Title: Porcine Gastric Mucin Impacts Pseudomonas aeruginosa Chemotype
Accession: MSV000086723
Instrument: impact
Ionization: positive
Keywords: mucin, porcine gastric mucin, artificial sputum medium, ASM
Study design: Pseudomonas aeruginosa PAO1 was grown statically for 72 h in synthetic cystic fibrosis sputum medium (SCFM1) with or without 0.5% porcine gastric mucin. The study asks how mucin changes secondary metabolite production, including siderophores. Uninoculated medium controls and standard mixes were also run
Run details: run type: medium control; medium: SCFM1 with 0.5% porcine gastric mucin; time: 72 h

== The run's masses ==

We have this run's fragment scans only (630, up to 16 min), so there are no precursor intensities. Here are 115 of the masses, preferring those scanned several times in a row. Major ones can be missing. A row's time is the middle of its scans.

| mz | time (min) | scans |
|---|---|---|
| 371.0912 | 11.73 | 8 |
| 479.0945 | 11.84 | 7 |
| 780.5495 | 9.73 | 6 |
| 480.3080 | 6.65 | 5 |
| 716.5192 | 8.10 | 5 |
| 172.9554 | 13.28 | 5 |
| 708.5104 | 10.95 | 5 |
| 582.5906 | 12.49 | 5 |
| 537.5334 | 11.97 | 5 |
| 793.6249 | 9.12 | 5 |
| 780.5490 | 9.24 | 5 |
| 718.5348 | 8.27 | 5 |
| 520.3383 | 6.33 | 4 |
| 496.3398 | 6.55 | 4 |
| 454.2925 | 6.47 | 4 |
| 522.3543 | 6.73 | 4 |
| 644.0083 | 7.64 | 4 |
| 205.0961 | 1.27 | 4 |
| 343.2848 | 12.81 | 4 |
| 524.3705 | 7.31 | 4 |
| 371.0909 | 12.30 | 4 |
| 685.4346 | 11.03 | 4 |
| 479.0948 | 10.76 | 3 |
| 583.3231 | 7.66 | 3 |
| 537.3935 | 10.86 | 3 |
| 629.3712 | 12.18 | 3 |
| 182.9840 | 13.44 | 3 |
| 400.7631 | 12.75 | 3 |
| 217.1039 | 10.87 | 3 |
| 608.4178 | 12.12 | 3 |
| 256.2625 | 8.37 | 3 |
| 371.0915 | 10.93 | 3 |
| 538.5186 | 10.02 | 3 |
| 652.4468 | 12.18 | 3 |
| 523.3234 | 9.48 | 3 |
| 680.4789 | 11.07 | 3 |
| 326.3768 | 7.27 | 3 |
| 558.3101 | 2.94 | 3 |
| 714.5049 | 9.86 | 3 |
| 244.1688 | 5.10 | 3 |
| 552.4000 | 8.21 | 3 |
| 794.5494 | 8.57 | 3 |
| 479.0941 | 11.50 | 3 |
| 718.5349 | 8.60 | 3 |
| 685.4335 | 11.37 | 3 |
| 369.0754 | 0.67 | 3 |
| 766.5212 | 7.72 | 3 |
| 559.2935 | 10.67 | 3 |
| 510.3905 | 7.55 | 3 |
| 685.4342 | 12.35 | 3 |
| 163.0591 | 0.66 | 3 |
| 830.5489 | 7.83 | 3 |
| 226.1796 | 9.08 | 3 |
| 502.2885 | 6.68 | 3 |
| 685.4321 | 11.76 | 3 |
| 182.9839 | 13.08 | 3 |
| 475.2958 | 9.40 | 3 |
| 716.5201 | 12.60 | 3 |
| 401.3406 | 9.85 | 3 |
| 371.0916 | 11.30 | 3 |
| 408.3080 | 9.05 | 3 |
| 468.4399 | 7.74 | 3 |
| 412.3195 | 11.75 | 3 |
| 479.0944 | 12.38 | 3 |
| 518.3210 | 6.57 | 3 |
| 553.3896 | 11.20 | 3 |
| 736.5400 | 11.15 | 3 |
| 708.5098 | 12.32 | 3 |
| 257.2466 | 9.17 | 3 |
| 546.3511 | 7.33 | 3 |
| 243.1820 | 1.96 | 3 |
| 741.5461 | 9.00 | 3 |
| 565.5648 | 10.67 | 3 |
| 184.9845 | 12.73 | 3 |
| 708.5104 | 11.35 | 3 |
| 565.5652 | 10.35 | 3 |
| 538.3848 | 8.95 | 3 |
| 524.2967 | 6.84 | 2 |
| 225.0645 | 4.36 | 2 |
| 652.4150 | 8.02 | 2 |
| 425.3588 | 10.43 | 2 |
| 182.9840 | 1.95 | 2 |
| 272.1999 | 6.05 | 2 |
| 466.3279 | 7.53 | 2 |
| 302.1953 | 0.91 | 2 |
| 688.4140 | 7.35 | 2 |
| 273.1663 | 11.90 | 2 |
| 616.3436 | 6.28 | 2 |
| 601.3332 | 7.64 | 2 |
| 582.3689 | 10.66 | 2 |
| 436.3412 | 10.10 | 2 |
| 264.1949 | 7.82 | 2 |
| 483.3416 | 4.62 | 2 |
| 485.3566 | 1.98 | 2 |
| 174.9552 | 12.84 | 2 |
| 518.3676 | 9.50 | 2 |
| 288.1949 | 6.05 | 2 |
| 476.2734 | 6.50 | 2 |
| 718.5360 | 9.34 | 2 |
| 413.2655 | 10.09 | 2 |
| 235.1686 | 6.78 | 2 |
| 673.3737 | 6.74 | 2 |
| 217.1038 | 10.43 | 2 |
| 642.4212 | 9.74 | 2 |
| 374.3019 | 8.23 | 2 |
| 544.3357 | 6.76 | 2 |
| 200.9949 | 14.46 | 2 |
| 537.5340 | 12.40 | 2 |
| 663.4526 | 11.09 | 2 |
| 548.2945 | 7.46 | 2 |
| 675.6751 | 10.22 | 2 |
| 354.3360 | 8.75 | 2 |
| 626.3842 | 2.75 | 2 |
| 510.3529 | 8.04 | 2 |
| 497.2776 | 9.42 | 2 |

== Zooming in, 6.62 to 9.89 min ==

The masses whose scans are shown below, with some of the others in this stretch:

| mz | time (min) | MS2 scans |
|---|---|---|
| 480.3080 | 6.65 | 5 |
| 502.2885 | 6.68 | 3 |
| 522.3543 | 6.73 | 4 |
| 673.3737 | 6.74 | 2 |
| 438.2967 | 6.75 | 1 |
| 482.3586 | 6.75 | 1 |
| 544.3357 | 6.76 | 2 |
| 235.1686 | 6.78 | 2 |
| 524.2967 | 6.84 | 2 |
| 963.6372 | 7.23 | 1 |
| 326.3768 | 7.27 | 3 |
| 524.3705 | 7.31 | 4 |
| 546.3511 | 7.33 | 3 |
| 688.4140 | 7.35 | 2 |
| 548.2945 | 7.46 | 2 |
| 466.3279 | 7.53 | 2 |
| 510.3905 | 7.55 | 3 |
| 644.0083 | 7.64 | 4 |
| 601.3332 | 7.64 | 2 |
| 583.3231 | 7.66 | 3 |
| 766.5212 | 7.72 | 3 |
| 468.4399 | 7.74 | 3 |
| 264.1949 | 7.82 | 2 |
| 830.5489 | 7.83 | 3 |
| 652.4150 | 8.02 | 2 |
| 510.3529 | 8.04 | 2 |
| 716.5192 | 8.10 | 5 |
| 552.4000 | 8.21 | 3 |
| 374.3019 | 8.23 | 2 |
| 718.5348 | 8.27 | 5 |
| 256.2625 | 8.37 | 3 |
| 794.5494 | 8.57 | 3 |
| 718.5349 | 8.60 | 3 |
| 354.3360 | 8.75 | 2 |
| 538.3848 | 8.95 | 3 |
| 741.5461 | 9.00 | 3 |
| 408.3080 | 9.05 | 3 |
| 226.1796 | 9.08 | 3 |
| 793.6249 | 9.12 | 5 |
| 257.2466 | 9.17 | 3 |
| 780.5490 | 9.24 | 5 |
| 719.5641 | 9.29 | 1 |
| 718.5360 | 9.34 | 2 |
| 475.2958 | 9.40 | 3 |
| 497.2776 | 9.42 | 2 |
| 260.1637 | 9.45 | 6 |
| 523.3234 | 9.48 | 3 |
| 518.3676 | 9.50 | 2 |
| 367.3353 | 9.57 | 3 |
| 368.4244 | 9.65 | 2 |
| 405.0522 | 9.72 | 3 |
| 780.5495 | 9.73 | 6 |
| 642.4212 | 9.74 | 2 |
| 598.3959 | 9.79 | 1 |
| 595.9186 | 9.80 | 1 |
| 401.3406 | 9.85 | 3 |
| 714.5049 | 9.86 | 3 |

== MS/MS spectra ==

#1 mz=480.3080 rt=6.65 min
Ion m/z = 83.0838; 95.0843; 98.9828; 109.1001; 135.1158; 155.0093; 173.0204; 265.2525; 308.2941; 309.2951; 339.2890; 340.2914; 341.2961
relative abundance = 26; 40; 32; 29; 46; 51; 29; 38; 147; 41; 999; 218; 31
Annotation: Lipid: LPE 18:1 (C23H46NO7P, [M+H]+).
Peak formulas, by exact mass: m/z 339.2890 C21H39O3+; m/z 308.2941 C20H38NO+; m/z 155.0093 C3H8O5P+; m/z 135.1158 C10H15+; m/z 95.0843 C7H11+

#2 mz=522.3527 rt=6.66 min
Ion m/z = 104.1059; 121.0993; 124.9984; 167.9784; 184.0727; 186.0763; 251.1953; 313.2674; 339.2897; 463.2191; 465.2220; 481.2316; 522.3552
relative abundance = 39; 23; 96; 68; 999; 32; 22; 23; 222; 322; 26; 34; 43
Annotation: Fragments are those of a lysophosphatidylcholine. Mass fits LPC 18:1, C26H52NO7P, as [M+H]+.
Peak formulas, by exact mass: m/z 522.3552 precursor; m/z 339.2897 C24H37N+•; m/z 184.0727 C5H15NO4P+; m/z 124.9984 C2H6O4P+

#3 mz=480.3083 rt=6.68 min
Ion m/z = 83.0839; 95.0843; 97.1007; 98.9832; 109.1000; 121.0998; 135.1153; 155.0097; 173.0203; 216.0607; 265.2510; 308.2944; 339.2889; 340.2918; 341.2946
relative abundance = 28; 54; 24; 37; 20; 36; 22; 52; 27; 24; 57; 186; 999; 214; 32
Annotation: lysophosphatidylethanolamine; LPE 18:1; C23H46NO7P; [M+H]+.
Peak formulas, by exact mass: m/z 339.2889 C21H39O3+; m/z 308.2944 C20H38NO+; m/z 265.2510 C18H33O+; m/z 155.0097 C3H8O5P+; m/z 95.0843 C7H11+

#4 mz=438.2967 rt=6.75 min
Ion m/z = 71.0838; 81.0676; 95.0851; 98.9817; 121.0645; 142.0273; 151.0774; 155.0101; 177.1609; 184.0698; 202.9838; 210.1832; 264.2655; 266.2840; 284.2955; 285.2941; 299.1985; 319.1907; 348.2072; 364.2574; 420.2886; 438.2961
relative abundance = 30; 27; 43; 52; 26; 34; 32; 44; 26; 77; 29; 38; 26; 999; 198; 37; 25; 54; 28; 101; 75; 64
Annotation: Probably LPE O-16:1, C21H44NO6P, as [M+H]+. A better scan would help confirm this. (p = 0.87).
Peak formulas, by exact mass: m/z 438.2961 precursor; m/z 364.2574 C18H39NO4P+; m/z 266.2840 C18H36N+; m/z 155.0101 C3H8O5P+; m/z 95.0851 C7H11+

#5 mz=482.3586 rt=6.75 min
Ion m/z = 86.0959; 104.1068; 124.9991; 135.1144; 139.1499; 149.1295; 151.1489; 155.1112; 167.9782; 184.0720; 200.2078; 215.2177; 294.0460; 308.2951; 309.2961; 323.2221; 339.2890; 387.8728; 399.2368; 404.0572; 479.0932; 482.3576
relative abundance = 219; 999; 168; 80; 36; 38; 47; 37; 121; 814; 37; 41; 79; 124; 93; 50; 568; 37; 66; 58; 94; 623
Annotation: Fragments with one fitting formula: 104.1068 C5H14NO+, 86.0959 C5H12N+. No confident formula. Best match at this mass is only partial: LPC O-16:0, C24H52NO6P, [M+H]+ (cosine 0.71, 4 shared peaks).

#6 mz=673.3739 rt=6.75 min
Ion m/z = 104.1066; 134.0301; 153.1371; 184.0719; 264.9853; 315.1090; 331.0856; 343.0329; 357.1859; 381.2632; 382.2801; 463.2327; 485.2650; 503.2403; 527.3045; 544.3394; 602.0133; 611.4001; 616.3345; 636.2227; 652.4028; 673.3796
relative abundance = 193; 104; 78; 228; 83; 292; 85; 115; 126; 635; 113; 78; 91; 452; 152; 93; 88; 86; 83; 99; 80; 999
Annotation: Fragments with one fitting formula: 153.1371 C9H17N2+, 104.1066 C5H14NO+. No confident formula. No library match.

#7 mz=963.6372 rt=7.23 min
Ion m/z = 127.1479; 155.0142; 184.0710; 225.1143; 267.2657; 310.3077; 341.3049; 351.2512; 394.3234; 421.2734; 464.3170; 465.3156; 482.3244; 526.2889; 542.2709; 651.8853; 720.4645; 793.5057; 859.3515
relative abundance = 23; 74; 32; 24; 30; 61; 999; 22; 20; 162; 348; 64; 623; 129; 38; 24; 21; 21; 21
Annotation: The ion is C46H97N2O14P2+. A better scan would help confirm this. (p = 0.93).
Peak formulas, by exact mass: m/z 482.3244 C30H44NO4+; m/z 310.3077 C20H40NO+

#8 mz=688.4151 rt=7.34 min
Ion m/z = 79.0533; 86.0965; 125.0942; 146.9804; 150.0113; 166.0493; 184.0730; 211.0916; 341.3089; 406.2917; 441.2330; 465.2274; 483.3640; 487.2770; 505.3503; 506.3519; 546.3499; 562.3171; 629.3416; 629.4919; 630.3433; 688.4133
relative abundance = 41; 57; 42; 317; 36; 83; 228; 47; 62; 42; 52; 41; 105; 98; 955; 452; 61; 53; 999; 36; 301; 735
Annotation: Tentatively the lipid PC 25:1;O2 (C33H64NO10P, [M+Na]+). (p = 0.63).
Peak formulas, by exact mass: m/z 688.4133 precursor; m/z 629.3416 C30H55NaO10P+; m/z 441.2330 C21H39NaO6P+; m/z 211.0916 C9H16NaO4+; m/z 166.0493 C8H8NO3+; m/z 146.9804 C2H5NaO4P+; m/z 125.0942 C8H13O+; m/z 86.0965 C5H12N+; m/z 79.0533 C6H7+

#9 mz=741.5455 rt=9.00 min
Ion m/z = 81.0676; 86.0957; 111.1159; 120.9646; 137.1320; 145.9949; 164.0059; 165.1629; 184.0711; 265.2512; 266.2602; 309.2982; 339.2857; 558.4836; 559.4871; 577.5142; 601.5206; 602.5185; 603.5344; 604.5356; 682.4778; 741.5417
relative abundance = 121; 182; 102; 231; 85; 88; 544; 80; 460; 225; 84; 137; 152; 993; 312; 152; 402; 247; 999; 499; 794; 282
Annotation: Tentatively the lipid SM 34:1;O3 (C39H79N2O7P, [M+Na]+). A better scan would help confirm this. (p = 0.66).
Peak formulas, by exact mass: m/z 741.5417 precursor; m/z 682.4778 C36H70NNaO7P+; m/z 265.2512 C18H33O+; m/z 165.1629 C12H21+; m/z 137.1320 C10H17+; m/z 111.1159 C8H15+; m/z 86.0957 C5H12N+

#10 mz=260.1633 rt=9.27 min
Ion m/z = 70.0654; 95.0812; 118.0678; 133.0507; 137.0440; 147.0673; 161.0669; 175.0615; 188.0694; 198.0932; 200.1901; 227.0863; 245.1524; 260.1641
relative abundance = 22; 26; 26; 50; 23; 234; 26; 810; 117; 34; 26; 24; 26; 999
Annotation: [M+H]+ of C16H21NO2; best candidate, uncertain: 2-heptyl-3-hydroxy-4(1H)-Quinolone, CCCCCCCc1nc2ccccc2c(O)c1O. (p = 0.63). Likely class: Quinolines and derivatives.
Structure candidates for C16H21NO2 [M+H]+, most likely first: 2-heptyl-3-hydroxy-4(1H)-Quinolone, CCCCCCCc1nc2ccccc2c(O)c1O: 0.63; 2-heptan-2-yl-3-hydroxy-1H-quinolin-4-one, CCCCCC(C)c1[nH]c2ccccc2c(=O)c1O: 0.05; other: 0.32
Peak formulas, by exact mass: m/z 260.1641 precursor; m/z 188.0694 C11H10NO2+; m/z 175.0615 C10H9NO2+•; m/z 147.0673 C9H9NO+•

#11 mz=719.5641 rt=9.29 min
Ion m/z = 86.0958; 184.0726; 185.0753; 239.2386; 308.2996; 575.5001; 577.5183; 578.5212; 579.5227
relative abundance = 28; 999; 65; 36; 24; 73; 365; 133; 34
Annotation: Ion C39H80N2O7P+, likely [M+H]+ of C39H79N2O7P; structure open. (p = 0.86).
Peak formulas, by exact mass: m/z 184.0726 C5H15NO4P+

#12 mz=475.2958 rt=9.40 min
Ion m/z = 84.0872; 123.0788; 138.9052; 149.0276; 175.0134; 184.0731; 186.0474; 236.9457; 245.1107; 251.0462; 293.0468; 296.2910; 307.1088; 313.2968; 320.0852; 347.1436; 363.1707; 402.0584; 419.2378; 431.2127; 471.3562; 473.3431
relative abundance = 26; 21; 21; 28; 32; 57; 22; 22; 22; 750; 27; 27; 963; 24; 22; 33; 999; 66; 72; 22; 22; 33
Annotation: [M+H]+ of C28H43O4P; best candidate, uncertain: bis(2,4-ditert-butylphenyl) hydrogen phosphate, CC(C)(C)c1ccc(OP(=O)(O)Oc2ccc(C(C)(C)C)cc2C(C)(C)C)c(C(C)(C)C)c1. (p = 0.58). Likely class: Organic phosphoric acids and derivatives.
Structure candidates for C28H43O4P [M+H]+, most likely first: bis(2,4-ditert-butylphenyl) hydrogen phosphate, CC(C)(C)c1ccc(OP(=O)(O)Oc2ccc(C(C)(C)C)cc2C(C)(C)C)c(C(C)(C)C)c1: 0.58; other: 0.42
Peak formulas, by exact mass: m/z 363.1707 C20H28O4P+; m/z 307.1088 C16H20O4P+

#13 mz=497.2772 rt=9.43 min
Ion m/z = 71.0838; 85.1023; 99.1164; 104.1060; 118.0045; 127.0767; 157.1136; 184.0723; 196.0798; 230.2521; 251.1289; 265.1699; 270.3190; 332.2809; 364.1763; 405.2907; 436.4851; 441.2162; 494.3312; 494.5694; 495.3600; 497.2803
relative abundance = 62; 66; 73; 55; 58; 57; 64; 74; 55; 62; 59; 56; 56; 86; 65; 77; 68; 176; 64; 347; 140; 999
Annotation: Appears at about the same time as scan 12, and together they fit one molecule, C28H43O4P, as [M+H]+ there and [M+Na]+ here. From this scan alone: Fragments with one fitting formula: 104.1060 C5H14NO+, 99.1164 C7H15+. No confident formula. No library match.

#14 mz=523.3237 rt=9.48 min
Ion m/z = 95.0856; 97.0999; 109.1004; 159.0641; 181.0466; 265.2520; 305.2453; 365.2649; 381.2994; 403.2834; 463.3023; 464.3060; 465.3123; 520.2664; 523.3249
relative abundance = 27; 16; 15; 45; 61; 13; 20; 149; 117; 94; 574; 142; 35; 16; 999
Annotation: Losses from the precursor: C2H4O2 to 463.3023. Ranked ion formulas (unconfirmed): C27H48NaO8+, score 0.11. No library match.

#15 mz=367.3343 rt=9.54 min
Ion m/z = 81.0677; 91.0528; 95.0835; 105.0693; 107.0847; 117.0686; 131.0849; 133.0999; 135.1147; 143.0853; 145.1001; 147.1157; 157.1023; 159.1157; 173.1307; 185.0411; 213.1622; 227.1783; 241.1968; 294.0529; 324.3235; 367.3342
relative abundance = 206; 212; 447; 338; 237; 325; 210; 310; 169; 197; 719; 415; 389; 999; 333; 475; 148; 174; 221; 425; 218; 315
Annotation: Ion C27H43+, likely [M+H-2H2O]+ of C27H46O2; structure open. (p = 0.83). Likely class: Steroids and steroid derivatives.
Structure candidates for C27H46O2 [M+H-2H2O]+, most likely first: 7alpha-Hydroxycholesterol, CC(C)CCCC(C)C1CCC2C3C(O)C=C4CC(O)CCC4(C)C3CCC12C: 0.17; 4beta-hydroxy-cholesterol (LMST01010014), CC(C)CCCC(C)C1CCC2C3CC=C4C(O)C(O)CCC4(C)C3CCC12C: 0.11; CC(C)CCCC(C)C1CCC2C3CC=C4CC(O)CCC4(C)C3(O)CCC12C: 0.07; CC(C)CCCC(C)C1CCC2C3CC=C4CC(O)C(O)CC4(C)C3CCC12C: 0.05; other: 0.60
Peak formulas, by exact mass: m/z 367.3342 precursor; m/z 227.1783 C17H23+; m/z 213.1622 C16H21+; m/z 173.1307 C13H17+; m/z 159.1157 C12H15+; m/z 147.1157 C11H15+; m/z 145.1001 C11H13+; m/z 143.0853 C11H11+; m/z 133.0999 C10H13+; m/z 131.0849 C10H11+; m/z 117.0686 C9H9+; m/z 107.0847 C8H11+; m/z 105.0693 C8H9+; m/z 91.0528 C7H7+

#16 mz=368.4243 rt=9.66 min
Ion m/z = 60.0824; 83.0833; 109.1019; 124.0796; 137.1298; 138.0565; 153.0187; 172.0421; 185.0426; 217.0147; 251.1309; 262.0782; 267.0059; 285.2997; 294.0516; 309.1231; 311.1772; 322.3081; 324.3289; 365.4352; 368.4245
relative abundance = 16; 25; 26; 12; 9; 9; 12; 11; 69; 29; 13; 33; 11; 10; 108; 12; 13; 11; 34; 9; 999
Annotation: Best ion formula, uncertain: C25H54N+. A better scan would help confirm this.

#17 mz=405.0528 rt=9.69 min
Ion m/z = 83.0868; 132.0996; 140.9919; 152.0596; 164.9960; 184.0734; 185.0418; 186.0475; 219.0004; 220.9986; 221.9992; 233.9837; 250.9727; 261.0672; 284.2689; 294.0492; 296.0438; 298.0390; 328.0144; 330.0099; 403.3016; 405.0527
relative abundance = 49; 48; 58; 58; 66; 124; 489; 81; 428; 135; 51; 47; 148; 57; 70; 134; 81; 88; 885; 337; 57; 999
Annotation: Ion C24H18ClS2+, likely [M]+ of C24H18ClS2; structure open.

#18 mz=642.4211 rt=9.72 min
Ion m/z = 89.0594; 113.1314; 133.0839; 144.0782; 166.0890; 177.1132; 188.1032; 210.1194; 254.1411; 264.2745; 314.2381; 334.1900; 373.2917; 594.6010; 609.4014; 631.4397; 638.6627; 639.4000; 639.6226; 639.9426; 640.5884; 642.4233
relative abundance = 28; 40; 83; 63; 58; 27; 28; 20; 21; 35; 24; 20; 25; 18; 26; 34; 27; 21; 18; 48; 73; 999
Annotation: Fragments with one fitting formula: 113.1314 C8H17+, 89.0594 C4H9O2+. No confident formula. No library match.

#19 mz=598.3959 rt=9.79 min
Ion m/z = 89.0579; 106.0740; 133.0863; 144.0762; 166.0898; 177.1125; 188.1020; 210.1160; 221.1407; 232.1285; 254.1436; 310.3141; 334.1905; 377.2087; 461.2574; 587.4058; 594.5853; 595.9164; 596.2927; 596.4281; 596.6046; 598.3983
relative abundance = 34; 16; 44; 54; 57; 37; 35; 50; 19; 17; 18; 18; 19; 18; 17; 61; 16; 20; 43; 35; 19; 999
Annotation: No confident formula. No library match.

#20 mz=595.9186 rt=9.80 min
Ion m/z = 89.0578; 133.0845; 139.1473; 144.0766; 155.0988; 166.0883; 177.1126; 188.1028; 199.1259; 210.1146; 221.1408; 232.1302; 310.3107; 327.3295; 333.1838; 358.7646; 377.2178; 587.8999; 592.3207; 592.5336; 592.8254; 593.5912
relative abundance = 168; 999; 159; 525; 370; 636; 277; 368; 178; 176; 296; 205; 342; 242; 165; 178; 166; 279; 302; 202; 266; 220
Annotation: Fragments with one fitting formula: 139.1473 C10H19+. No confident formula. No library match.

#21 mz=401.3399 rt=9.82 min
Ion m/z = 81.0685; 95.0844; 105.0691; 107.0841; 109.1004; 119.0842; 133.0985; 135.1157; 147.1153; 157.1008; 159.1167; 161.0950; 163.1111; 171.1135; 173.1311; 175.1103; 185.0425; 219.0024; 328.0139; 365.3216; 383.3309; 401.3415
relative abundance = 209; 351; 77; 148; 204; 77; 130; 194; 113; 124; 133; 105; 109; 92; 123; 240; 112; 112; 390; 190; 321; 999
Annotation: The ion is C27H45O2+. (p = 1.00). Likely class: Steroids and steroid derivatives.
Peak formulas, by exact mass: m/z 401.3415 precursor; m/z 175.1103 C12H15O+; m/z 173.1311 C13H17+; m/z 163.1111 C11H15O+; m/z 161.0950 C11H13O+; m/z 159.1167 C12H15+; m/z 157.1008 C12H13+; m/z 147.1153 C11H15+; m/z 135.1157 C10H15+; m/z 119.0842 C9H11+; m/z 109.1004 C8H13+; m/z 107.0841 C8H11+; m/z 105.0691 C8H9+; m/z 95.0844 C7H11+; m/z 81.0685 C6H9+

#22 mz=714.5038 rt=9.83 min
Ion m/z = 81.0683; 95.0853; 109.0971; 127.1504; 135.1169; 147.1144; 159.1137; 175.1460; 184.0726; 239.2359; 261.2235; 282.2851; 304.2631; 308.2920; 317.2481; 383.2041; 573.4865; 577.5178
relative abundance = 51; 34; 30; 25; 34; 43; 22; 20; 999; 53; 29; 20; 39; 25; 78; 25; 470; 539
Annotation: The ion is C39H73NO8P+. (p = 0.97). Likely class: Glycerophospholipids. A better scan would help confirm this.
Peak formulas, by exact mass: m/z 577.5178 C37H69O4+; m/z 573.4865 C37H65O4+; m/z 239.2359 C16H31O+; m/z 184.0726 C5H15NO4P+; m/z 81.0683 C6H9+

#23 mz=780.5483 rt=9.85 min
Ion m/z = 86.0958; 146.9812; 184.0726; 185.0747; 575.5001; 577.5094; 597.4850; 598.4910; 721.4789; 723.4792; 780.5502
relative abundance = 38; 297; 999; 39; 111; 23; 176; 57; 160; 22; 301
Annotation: Best ion formula, uncertain: C42H80NNaO8P+. (p = 0.62). Likely class: Glycerophospholipids.
Peak formulas, by exact mass: m/z 780.5502 precursor; m/z 146.9812 C2H5NaO4P+

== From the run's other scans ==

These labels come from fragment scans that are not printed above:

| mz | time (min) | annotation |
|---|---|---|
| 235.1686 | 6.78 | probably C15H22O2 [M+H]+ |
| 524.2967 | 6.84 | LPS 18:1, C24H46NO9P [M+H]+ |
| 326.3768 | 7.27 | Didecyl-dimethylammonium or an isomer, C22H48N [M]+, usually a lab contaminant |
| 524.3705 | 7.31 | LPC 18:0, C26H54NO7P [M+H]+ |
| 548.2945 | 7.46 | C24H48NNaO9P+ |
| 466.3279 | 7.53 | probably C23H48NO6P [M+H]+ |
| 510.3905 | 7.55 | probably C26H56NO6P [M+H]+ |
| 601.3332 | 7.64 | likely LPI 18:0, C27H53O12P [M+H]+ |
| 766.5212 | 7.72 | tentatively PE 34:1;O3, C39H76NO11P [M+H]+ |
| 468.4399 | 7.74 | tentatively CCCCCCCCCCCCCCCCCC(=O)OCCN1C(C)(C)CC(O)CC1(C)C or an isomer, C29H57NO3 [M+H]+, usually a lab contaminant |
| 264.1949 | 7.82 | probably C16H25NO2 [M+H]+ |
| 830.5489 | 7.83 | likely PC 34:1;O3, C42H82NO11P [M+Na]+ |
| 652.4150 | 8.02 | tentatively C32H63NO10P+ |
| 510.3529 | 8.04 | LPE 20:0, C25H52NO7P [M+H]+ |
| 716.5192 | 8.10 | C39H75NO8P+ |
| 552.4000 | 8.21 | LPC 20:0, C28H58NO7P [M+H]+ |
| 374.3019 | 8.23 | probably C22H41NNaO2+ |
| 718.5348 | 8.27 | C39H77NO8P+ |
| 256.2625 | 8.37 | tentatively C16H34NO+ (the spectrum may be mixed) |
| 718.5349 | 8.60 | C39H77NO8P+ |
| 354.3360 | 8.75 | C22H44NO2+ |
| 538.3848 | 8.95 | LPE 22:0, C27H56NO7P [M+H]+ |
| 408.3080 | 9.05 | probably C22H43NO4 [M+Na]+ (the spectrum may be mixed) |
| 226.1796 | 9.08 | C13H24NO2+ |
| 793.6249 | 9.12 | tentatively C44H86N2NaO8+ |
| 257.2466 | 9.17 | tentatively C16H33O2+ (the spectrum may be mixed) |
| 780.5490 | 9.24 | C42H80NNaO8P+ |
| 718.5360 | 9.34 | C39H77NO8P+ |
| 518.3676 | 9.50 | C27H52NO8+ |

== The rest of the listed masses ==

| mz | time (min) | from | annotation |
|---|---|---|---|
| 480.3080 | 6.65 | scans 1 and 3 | LPE 18:1, C23H46NO7P [M+H]+ |
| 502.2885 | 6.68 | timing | probably [M+Na]+ of the molecule that gives 480.3080 (LPE 18:1) |
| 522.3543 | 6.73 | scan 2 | LPC 18:1, C26H52NO7P [M+H]+ |
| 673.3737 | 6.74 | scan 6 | unassigned |
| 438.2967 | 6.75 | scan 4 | likely LPE O-16:1, C21H44NO6P [M+H]+ |
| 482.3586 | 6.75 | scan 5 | unassigned |
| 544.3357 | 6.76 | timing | probably [M+Na]+ of the molecule that gives 522.3543 (LPC 18:1) |
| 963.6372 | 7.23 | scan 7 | probably C46H97N2O14P2+ |
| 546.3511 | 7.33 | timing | probably [M+Na]+ of the molecule that gives 524.3705 (LPC 18:0) |
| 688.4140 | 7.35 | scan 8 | tentatively PC 25:1;O2, C33H64NO10P [M+Na]+ |
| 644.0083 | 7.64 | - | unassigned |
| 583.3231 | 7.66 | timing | probably [M+H-H2O]+ of the molecule that gives 601.3332 (likely LPI 18:0) |
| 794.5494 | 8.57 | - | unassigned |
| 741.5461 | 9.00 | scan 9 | tentatively SM 34:1;O3, C39H79N2O7P [M+Na]+ |
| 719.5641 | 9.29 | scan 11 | probably C39H79N2O7P [M+H]+ |
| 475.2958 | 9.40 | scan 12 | tentatively bis(2,4-ditert-butylphenyl) hydrogen phosphate, C28H43O4P [M+H]+, usually a lab contaminant |
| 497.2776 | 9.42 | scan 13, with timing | probably [M+Na]+ of the molecule that gives 475.2958 (C28H43O4P), usually a lab contaminant |
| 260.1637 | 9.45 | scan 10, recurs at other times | tentatively 2-heptyl-3-hydroxy-4(1H)-Quinolone, C16H21NO2 [M+H]+ (perhaps background, or a peak's tail) |
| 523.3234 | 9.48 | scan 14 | unassigned |
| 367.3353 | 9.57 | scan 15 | probably C27H46O2 [M+H-2H2O]+ |
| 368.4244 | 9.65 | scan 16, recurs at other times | tentatively C25H54N+ (perhaps background, or a peak's tail) |
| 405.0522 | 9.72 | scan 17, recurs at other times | probably C24H18ClS2 [M]+ (perhaps background, or a peak's tail) |
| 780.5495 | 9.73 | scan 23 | tentatively C42H80NNaO8P+ |
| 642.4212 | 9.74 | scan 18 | unassigned |
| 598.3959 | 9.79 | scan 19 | unassigned |
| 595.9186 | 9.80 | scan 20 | unassigned |
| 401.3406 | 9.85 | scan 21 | C27H45O2+ |
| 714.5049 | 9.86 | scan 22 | probably C39H73NO8P+ |

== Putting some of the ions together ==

- At 6.65 min, 2 masses probably come from one molecule, LPE 18:1 (C23H46NO7P): 480.3080 [M+H]+ and 502.2885 [M+Na]+.
- At 6.73 min, 2 masses probably come from one molecule, LPC 18:1 (C26H52NO7P): 522.3543 [M+H]+ and 544.3357 [M+Na]+.
- At 7.31 min, 2 masses probably come from one molecule, LPC 18:0 (C26H54NO7P): 524.3705 [M+H]+ and 546.3511 [M+Na]+.
- At 7.64 min, 2 masses probably come from one molecule, likely LPI 18:0 (C27H53O12P): 601.3332 [M+H]+ and 583.3231 [M+H-H2O]+.
- At 9.40 min, 2 masses probably come from one molecule, tentatively bis(2,4-ditert-butylphenyl) hydrogen phosphate (C28H43O4P), usually a lab contaminant: 475.2958 [M+H]+ and 497.2776 [M+Na]+.